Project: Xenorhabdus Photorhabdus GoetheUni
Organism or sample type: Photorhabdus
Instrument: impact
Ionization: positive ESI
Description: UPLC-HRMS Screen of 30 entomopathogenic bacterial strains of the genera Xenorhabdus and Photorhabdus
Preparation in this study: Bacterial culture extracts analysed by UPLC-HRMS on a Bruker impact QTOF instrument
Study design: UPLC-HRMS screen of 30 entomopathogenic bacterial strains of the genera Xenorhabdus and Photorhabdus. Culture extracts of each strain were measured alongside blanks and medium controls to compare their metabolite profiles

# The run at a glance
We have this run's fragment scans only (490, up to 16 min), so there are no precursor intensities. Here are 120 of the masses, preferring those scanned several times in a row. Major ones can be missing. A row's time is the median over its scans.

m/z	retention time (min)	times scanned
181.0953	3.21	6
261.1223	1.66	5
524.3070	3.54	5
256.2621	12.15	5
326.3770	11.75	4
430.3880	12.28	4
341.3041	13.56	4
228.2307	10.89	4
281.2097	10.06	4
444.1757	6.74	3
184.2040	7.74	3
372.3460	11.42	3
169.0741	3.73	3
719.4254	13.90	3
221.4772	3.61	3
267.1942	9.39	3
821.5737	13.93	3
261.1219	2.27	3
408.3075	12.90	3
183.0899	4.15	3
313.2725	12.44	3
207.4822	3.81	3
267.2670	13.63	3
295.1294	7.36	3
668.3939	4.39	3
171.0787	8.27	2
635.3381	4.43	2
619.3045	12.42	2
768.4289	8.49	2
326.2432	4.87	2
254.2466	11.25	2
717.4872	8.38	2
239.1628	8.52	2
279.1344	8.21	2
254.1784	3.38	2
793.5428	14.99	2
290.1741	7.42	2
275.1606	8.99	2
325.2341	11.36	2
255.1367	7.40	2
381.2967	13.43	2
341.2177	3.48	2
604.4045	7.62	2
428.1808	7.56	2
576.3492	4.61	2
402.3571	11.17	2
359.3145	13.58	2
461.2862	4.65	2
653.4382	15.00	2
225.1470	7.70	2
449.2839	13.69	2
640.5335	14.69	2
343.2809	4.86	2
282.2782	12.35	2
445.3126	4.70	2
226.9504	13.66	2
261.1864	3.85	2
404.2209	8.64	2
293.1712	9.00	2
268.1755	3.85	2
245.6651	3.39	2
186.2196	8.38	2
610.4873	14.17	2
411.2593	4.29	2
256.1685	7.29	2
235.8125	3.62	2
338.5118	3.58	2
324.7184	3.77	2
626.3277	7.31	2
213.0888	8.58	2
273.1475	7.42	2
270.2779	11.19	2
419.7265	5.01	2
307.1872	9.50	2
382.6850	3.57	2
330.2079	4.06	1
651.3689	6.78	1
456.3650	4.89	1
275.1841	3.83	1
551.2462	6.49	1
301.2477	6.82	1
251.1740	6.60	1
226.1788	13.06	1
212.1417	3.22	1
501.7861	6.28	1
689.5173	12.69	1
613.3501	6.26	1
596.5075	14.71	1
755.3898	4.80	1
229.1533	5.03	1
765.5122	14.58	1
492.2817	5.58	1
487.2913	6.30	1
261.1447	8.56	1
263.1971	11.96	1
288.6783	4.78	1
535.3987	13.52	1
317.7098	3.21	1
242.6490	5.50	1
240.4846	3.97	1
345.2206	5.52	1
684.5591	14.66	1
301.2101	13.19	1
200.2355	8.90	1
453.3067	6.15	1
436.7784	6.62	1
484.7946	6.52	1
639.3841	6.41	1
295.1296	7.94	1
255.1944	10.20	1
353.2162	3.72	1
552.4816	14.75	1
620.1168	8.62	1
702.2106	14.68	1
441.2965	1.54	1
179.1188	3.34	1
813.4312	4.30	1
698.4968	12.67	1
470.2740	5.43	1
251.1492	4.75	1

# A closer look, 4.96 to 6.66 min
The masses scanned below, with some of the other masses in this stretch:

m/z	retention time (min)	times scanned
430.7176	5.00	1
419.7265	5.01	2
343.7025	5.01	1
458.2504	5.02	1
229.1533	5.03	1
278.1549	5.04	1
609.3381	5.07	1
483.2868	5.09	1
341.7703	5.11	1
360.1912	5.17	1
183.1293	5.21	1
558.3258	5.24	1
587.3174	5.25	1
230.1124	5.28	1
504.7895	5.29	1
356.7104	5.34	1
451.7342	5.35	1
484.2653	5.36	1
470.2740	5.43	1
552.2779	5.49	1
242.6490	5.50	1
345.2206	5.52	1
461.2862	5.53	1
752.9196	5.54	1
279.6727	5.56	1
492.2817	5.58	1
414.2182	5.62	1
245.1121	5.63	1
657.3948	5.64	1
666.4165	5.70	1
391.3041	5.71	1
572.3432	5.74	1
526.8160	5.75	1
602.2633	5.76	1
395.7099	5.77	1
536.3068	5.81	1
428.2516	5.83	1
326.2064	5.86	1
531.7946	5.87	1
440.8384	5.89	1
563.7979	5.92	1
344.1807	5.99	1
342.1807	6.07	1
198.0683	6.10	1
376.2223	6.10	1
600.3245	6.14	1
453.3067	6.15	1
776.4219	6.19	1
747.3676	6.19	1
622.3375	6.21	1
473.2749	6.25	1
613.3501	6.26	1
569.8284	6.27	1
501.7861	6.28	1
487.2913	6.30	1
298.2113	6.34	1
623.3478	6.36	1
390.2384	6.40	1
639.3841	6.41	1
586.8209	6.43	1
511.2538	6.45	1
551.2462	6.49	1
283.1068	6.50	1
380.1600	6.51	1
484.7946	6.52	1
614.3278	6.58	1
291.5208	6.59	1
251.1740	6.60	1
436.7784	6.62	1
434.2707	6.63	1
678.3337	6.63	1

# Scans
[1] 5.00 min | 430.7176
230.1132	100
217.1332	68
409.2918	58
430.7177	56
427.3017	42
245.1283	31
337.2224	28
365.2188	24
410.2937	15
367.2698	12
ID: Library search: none. No confident formula.

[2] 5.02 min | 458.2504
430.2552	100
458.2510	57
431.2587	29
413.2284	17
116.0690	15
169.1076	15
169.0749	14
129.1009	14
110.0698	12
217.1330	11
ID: Best ion formula, uncertain: C22H32N7O4+. Estimated probability 0.71.
Peak assignments:
m/z 110.0698 C5H8N3+
m/z 116.0690 C5H10NO2+
m/z 129.1009 C6H13N2O+
m/z 169.0749 C11H9N2+
m/z 169.1076 C7H13N4O+
m/z 217.1330 C13H17N2O+
m/z 413.2284 C21H29N6O3+ (CH3NO lost)
m/z 430.2552 C21H32N7O3+ (CO lost)
m/z 458.2510 precursor

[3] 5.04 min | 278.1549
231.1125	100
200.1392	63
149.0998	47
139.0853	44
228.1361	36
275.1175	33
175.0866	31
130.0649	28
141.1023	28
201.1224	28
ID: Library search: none. Tentative formulas, best first: C11H24N3O3S+, score 0.22.

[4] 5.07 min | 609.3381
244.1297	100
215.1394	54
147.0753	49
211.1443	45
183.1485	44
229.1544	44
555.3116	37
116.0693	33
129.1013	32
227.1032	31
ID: Best ion formula, uncertain: C32H45N6O6+. This ion alone may not settle the call. Estimated probability 0.63.
Peak assignments:
m/z 116.0693 C5H10NO2+
m/z 129.1013 C6H13N2O+
m/z 147.0753 C5H11N2O3+
m/z 183.1485 C10H19N2O+
m/z 555.3116 C30H43N4O6+ (C2H2N2 lost)

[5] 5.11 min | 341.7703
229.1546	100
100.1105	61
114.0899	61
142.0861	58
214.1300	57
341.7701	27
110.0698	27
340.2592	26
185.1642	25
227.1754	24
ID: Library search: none. No confident formula. Small ions: 100.1105 C6H14N+.

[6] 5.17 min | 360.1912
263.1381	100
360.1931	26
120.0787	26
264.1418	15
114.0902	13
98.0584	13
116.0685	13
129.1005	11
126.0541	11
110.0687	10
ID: Likely formula C19H25N3O4 ([M+H]+, ion C19H26N3O4+). Estimated probability 0.75.
Peak assignments:
m/z 98.0584 C5H8NO+
m/z 110.0687 C5H8N3+
m/z 114.0902 C6H12NO+
m/z 116.0685 C5H10NO2+
m/z 120.0787 C8H10N+
m/z 126.0541 C6H8NO2+
m/z 129.1005 C6H13N2O+
m/z 263.1381 C14H19N2O3+ (C5H7NO lost)
Ranked candidates for C19H25N3O4 [M+H]+:
Pro-Pro-Phe, O=C(O)C(Cc1ccccc1)NC(=O)C1CCCN1C(=O)C1CCCN1: 0.43
Phe-Pro-Pro, NC(Cc1ccccc1)C(=O)N1CCCC1C(=O)N1CCCC1C(=O)O: 0.06
not listed: 0.51

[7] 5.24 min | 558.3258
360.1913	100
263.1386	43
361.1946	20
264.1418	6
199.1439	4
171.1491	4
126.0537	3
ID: Likely CC(C)C(N)C(=O)NC(C(=O)N1CCCC1C(=O)N1CCCC1C(=O)NC(Cc1ccccc1)C(=O)O)C(C)C or a close isomer (C29H43N5O6, [M+H]+). Estimated probability 0.79. Likely class: Polypeptides.
Peak assignments:
m/z 171.1491 C9H19N2O+
m/z 199.1439 C10H19N2O2+
m/z 360.1913 C19H26N3O4+ (C10H18N2O2 lost)

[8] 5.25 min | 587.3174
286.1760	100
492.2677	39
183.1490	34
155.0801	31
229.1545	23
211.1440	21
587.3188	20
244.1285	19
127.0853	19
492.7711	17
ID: Likely formula C29H42N6O7 ([M+H]+, ion C29H43N6O7+). Estimated probability 0.89. Likely class: Polypeptides. A better scan would help confirm this.
Peak assignments:
m/z 127.0853 C6H11N2O+
m/z 155.0801 C7H11N2O2+
m/z 183.1490 C10H19N2O+
m/z 492.2677 C25H38N3O7+ (C4H5N3 lost)
m/z 587.3188 precursor
Ranked candidates for C29H42N6O7 [M+H]+:
CC(C)CC(NC(=O)C1CCCN1C(=O)C(Cc1ccccc1)NC(=O)C1CCCN1C(=O)CN)C(=O)NCC(=O)O (in silico): 0.10
CCC(C)C(NC(=O)C1CCCN1C(=O)C(Cc1ccccc1)NC(=O)C1CCCN1C(=O)CN)C(=O)NCC(=O)O (in silico): 0.05
not listed: 0.85

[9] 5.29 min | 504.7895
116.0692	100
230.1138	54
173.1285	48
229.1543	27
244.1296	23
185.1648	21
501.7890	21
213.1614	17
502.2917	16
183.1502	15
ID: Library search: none. No confident formula. Small ions: 116.0692 C5H10NO2+.

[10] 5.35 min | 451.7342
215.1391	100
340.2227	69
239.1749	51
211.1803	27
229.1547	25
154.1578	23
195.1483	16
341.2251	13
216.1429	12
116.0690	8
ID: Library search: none. No confident formula. Small ions: 154.1578 C10H20N+, 116.0690 C5H10NO2+.

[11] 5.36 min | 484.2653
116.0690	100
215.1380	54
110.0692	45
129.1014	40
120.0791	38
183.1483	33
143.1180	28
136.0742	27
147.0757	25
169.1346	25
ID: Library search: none. No confident formula. Small ions: 116.0690 C5H10NO2+.

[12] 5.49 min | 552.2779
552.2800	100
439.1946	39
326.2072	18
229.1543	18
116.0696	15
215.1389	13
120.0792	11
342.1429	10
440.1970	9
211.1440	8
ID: Likely formula C27H39N5O6 ([M+Na]+, ion C27H39N5NaO6+). A better scan would help confirm this. Estimated probability 0.86.
Peak assignments:
m/z 116.0696 C5H10NO2+
m/z 120.0792 C8H10N+
m/z 552.2800 precursor
Ranked candidates for C27H39N5O6 [M+Na]+:
CCC(C)C(NC(=O)C1CCCN1C(=O)C(Cc1ccccc1)NC(=O)C1CCCN1C(=O)CN)C(=O)O: 0.09
CC(C)CC(NC(=O)C1CCCN1C(=O)C(Cc1ccccc1)NC(=O)C1CCCN1C(=O)CN)C(=O)O: 0.04
not listed: 0.87

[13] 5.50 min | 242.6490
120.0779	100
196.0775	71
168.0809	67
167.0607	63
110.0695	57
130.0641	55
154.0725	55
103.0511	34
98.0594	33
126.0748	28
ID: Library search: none. No confident formula.

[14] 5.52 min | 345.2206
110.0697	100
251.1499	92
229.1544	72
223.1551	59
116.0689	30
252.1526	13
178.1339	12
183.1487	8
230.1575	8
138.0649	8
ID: Probably not a sample metabolite as such: magnesium adduct ion, MgC13H34N2O5Na+. Estimated probability 0.51.

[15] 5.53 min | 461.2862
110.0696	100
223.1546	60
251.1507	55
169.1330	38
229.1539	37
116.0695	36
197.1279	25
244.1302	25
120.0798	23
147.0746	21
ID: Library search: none. No confident formula. Small ions: 116.0695 C5H10NO2+.

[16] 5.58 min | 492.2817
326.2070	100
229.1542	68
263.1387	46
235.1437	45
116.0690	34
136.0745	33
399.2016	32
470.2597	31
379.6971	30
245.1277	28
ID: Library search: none. No confident formula. Small ions: 116.0690 C5H10NO2+.

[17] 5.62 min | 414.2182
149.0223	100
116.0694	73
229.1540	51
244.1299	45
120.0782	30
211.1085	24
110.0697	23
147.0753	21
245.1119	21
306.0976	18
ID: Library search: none. No confident formula. Small ions: 116.0694 C5H10NO2+.

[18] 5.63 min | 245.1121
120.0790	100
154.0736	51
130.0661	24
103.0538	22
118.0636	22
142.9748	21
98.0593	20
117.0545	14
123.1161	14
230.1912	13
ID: Best ion formula, uncertain: C10H17N2O5+. This spectrum alone may not be enough to confirm it. Estimated probability 0.51.
Peak assignments:
m/z 98.0593 C5H8NO+ (C5H9NO4 lost)
m/z 103.0538 C8H7+
m/z 117.0545 C5H9O3+ (C5H8N2O2 lost)
m/z 118.0636 C8H8N+
m/z 120.0790 C8H10N+ (C2H7NO5 lost)
m/z 123.1161 C9H15+ (CH2N2O5 lost)

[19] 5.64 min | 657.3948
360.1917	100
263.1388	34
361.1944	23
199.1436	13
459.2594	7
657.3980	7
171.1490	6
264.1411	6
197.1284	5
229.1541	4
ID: Likely CC(C)C(N)C(=O)NC(C(=O)NC(C(=O)N1CCCC1C(=O)N1CCCC1C(=O)NC(Cc1ccccc1)C(=O)O)C(C)C)C(C)C or a close isomer (C34H52N6O7, [M+H]+). Estimated probability 0.72. Likely class: Polypeptides.
Peak assignments:
m/z 171.1490 C9H19N2O+
m/z 197.1284 C10H17N2O2+
m/z 199.1436 C10H19N2O2+
m/z 459.2594 C24H35N4O5+ (C10H18N2O2 lost)
m/z 657.3980 precursor

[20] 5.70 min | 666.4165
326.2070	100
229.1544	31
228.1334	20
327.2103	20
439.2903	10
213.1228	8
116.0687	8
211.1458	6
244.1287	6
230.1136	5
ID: Likely formula C32H55N7O8 ([M+H]+, ion C32H56N7O8+). Estimated probability 0.94. Likely class: Polypeptides.
Peak assignments:
m/z 211.1458 C16H19+
m/z 213.1228 C10H17N2O3+
m/z 228.1334 C10H18N3O3+

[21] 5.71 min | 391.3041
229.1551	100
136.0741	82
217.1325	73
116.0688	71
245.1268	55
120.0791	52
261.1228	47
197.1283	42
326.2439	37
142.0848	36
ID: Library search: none. Tentative formulas, best first: C22H39N4O2+, score 0.10. Small ions: 116.0688 C5H10NO2+.

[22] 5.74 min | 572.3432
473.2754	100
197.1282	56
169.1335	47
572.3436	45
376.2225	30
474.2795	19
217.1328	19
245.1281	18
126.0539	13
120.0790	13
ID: [M+H]+ of C30H45N5O6; a weak lead is CC(C)CC(NC(=O)C(Cc1ccccc1)NC(=O)C1CCCN1C(=O)C1CCCN1C(=O)C(N)C(C)C)C(=O)O or something close to it. Estimated probability 0.58. Likely class: Polypeptides.
Peak assignments:
m/z 120.0790 C8H10N+
m/z 126.0539 C6H8NO2+
m/z 169.1335 C9H17N2O+
m/z 197.1282 C10H17N2O2+
m/z 217.1328 C13H17N2O+
m/z 473.2754 C25H37N4O5+ (C5H9NO lost)
m/z 572.3436 precursor

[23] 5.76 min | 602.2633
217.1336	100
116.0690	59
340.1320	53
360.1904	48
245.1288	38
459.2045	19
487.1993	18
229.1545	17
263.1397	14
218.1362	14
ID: Likely formula C29H39N5O7S ([M+H]+, ion C29H40N5O7S+). Estimated probability 0.96. Likely class: Polypeptides.
Peak assignments:
m/z 116.0690 C5H10NO2+
m/z 487.1993 C24H31N4O5S+ (C5H9NO2 lost)
Ranked candidates for C29H39N5O7S [M+H]+:
CSCCC(NC(=O)C1CCC(=O)N1)C(=O)N1CCCC1C(=O)NC(Cc1ccccc1)C(=O)N1CCCC1C(=O)O (in silico): 0.21
not listed: 0.79

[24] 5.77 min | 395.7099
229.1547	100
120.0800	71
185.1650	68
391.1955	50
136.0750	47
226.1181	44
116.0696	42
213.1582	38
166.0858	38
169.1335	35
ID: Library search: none. No confident formula. Small ions: 116.0696 C5H10NO2+.

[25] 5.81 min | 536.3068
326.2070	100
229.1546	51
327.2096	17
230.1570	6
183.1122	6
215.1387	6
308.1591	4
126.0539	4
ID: Likely formula C26H41N5O7 ([M+H]+, ion C26H42N5O7+). Estimated probability 1.00. Likely class: Polypeptides.
Peak assignments:
m/z 183.1122 C9H15N2O2+
m/z 215.1387 C10H19N2O3+
m/z 308.1591 C15H22N3O4+
Ranked candidates for C26H41N5O7 [M+H]+:
CCC(C)C(NC(=O)C1CCCN1C(=O)C1CCCN1C(=O)C(NC(=O)C1CCC(=O)N1)C(C)C)C(=O)O (in silico): 0.10
CC(C)CC(NC(=O)C1CCCN1C(=O)C1CCCN1C(=O)C(NC(=O)C1CCC(=O)N1)C(C)C)C(=O)O (in silico): 0.06
not listed: 0.84

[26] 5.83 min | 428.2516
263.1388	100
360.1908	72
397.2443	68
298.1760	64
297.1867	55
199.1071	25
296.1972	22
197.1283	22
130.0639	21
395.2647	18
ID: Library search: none. No confident formula. Losses from the precursor: C5H8 to 360.1908.

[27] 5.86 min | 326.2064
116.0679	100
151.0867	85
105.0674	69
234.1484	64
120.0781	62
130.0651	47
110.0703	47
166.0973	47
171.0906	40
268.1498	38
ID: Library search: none. Tentative formulas, best first: C16H28N3O4+, score 0.25. Small ions: 116.0679 C5H10NO2+.

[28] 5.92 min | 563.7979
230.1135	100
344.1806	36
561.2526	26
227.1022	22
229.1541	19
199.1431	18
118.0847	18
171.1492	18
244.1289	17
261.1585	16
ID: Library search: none. No confident formula. Small ions: 118.0847 C5H12NO2+.

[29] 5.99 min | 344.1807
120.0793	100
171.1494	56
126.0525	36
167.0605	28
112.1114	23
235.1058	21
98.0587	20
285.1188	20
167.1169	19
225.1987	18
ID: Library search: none. Tentative formulas, best first: C15H26N3O6+, score 0.19. Small ions: 171.1494 C9H19N2O+, 112.1114 C7H14N+.

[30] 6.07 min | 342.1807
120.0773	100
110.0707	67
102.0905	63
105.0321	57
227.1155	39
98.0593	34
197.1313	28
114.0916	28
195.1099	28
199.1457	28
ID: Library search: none. Tentative formulas, best first: C19H24N3O3+, score 0.34.

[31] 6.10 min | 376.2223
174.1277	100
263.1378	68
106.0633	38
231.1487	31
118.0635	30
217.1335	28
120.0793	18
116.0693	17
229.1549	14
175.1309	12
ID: Best ion formula, uncertain: C20H30N3O4+. This spectrum alone may not be enough to confirm it. Estimated probability 0.68.
Peak assignments:
m/z 106.0633 C7H8N+
m/z 116.0693 C5H10NO2+
m/z 118.0635 C8H8N+
m/z 120.0793 C8H10N+
m/z 174.1277 C12H16N+
m/z 217.1335 C13H17N2O+ (C7H13NO3 lost)
m/z 231.1487 C14H19N2O+ (C6H11NO3 lost)

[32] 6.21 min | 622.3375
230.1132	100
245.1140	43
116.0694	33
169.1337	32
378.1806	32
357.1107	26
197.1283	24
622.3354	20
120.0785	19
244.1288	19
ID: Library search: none. No confident formula. Small ions: 169.1337 C9H17N2O+, 116.0694 C5H10NO2+.

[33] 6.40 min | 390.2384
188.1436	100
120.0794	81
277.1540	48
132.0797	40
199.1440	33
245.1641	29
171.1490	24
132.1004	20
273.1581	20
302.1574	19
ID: Best ion formula, uncertain: C21H32N3O4+. A better scan would help confirm this. Estimated probability 0.75.
Peak assignments:
m/z 120.0794 C8H10N+
m/z 132.0797 C9H10N+
m/z 132.1004 C6H14NO2+
m/z 171.1490 C9H19N2O+
m/z 188.1436 C13H18N+
m/z 199.1440 C10H19N2O2+ (C11H13NO2 lost)
m/z 245.1641 C15H21N2O+ (C6H11NO3 lost)
m/z 273.1581 C16H21N2O2+ (C5H11NO2 lost)

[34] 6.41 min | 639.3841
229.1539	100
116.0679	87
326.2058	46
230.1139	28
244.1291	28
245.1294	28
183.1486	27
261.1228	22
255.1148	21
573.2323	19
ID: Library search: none. No confident formula. Small ions: 116.0679 C5H10NO2+.

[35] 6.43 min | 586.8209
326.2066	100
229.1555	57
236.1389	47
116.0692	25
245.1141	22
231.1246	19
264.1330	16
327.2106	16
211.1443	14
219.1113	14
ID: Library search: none. No confident formula. Small ions: 116.0692 C5H10NO2+.

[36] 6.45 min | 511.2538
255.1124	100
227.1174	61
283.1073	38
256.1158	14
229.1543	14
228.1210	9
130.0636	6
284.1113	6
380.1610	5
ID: Likely formula C27H34N4O6 ([M+H]+, ion C27H35N4O6+). Estimated probability 0.96.
Peak assignments:
m/z 130.0636 C9H8N+
m/z 227.1174 C14H15N2O+
m/z 283.1073 C16H15N2O3+

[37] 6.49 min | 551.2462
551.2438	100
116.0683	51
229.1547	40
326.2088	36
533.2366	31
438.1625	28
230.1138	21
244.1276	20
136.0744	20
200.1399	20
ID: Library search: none. No confident formula. Losses from the precursor: H2O to 533.2366. Small ions: 116.0683 C5H10NO2+.

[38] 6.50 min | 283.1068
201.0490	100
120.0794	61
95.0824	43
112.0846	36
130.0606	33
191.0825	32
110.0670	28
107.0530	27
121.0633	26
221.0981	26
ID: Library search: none. No confident formula.

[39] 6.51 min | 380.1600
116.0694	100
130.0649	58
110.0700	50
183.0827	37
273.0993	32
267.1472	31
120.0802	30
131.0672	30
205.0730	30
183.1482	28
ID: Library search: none. No confident formula. Small ions: 120.0802 C8H10N+, 116.0694 C5H10NO2+.

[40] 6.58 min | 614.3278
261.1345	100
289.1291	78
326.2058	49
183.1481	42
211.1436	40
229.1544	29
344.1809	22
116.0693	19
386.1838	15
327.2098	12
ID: Best ion formula, uncertain: C30H44N7O7+. Estimated probability 0.57.
Peak assignments:
m/z 116.0693 C5H10NO2+
m/z 183.1481 C10H19N2O+
m/z 211.1436 C11H19N2O2+

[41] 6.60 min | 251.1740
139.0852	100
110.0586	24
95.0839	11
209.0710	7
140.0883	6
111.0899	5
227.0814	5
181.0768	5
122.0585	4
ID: Best ion formula, uncertain: C14H23N2O2+. A better scan would help confirm this. Estimated probability 0.90.
Peak assignments:
m/z 95.0839 C7H11+ (C7H12N2O2 lost)
m/z 110.0586 C6H8NO+ (C8H15NO lost)
m/z 111.0899 C6H11N2+ (C8H12O2 lost)
m/z 139.0852 C7H11N2O+ (C7H12O lost)
Ranked candidates for C14H22N2O2 [M+H]+:
Pyrrolizixenamide B, CCCCCCC(=O)NC1=CC(=O)C2CCCN12: 0.17
Pyrrolizixenamide D, CC(C)CCCC(=O)NC1=CC(=O)C2CCCN12: 0.09
not listed: 0.74

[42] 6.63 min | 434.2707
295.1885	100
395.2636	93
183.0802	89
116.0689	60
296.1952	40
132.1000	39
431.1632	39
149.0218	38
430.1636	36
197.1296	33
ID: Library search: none. No confident formula. Small ions: 116.0689 C5H10NO2+.

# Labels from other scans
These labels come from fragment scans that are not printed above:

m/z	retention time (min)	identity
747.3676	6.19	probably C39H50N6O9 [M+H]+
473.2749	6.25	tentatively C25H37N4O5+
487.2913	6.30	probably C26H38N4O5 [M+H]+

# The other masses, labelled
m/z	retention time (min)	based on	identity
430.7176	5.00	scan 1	unassigned
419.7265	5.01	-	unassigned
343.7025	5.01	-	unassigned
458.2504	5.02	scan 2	tentatively C22H32N7O4+
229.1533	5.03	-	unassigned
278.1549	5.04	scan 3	unassigned
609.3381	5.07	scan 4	tentatively C32H45N6O6+
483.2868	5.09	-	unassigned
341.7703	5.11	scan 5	unassigned
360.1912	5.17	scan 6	probably C19H25N3O4 [M+H]+
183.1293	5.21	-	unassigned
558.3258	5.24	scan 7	likely CC(C)C(N)C(=O)NC(C(=O)N1CCCC1C(=O)N1CCCC1C(=O)NC(Cc1ccccc1)C(=O)O)C(C)C or an isomer, C29H43N5O6 [M+H]+
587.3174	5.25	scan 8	probably C29H42N6O7 [M+H]+
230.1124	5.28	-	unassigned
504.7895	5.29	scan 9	unassigned
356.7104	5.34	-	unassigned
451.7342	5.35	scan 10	unassigned
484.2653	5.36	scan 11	unassigned
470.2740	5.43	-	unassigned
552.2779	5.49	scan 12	probably C27H39N5O6 [M+Na]+
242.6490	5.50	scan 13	unassigned
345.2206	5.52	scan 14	probably a magnesium adduct ion
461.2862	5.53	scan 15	unassigned
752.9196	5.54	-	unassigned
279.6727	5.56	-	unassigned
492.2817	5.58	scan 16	unassigned
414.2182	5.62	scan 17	unassigned
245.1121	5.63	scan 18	tentatively C10H17N2O5+
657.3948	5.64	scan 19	likely CC(C)C(N)C(=O)NC(C(=O)NC(C(=O)N1CCCC1C(=O)N1CCCC1C(=O)NC(Cc1ccccc1)C(=O)O)C(C)C)C(C)C or an isomer, C34H52N6O7 [M+H]+
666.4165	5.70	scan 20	probably C32H55N7O8 [M+H]+
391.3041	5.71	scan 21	unassigned
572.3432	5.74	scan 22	tentatively CC(C)CC(NC(=O)C(Cc1ccccc1)NC(=O)C1CCCN1C(=O)C1CCCN1C(=O)C(N)C(C)C)C(=O)O or an isomer, C30H45N5O6 [M+H]+
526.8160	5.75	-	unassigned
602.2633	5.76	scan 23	probably C29H39N5O7S [M+H]+
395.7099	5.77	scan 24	unassigned
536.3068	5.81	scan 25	probably C26H41N5O7 [M+H]+
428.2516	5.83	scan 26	unassigned
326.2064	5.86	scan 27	unassigned
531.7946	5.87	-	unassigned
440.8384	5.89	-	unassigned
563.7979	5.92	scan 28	unassigned
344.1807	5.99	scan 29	unassigned
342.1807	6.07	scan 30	unassigned
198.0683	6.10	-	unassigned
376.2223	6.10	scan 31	tentatively C20H30N3O4+
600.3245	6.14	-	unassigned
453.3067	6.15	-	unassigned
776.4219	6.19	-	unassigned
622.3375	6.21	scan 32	unassigned
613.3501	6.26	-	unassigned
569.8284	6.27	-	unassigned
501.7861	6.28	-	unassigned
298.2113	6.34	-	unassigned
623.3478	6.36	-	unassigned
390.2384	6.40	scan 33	tentatively C21H32N3O4+
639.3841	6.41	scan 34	unassigned
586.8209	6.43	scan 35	unassigned
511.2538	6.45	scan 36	probably C27H34N4O6 [M+H]+
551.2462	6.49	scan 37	unassigned
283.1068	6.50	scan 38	unassigned
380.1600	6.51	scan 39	unassigned
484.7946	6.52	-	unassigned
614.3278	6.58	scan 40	tentatively C30H44N7O7+
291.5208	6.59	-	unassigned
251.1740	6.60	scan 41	tentatively C14H23N2O2+
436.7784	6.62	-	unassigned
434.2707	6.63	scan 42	unassigned
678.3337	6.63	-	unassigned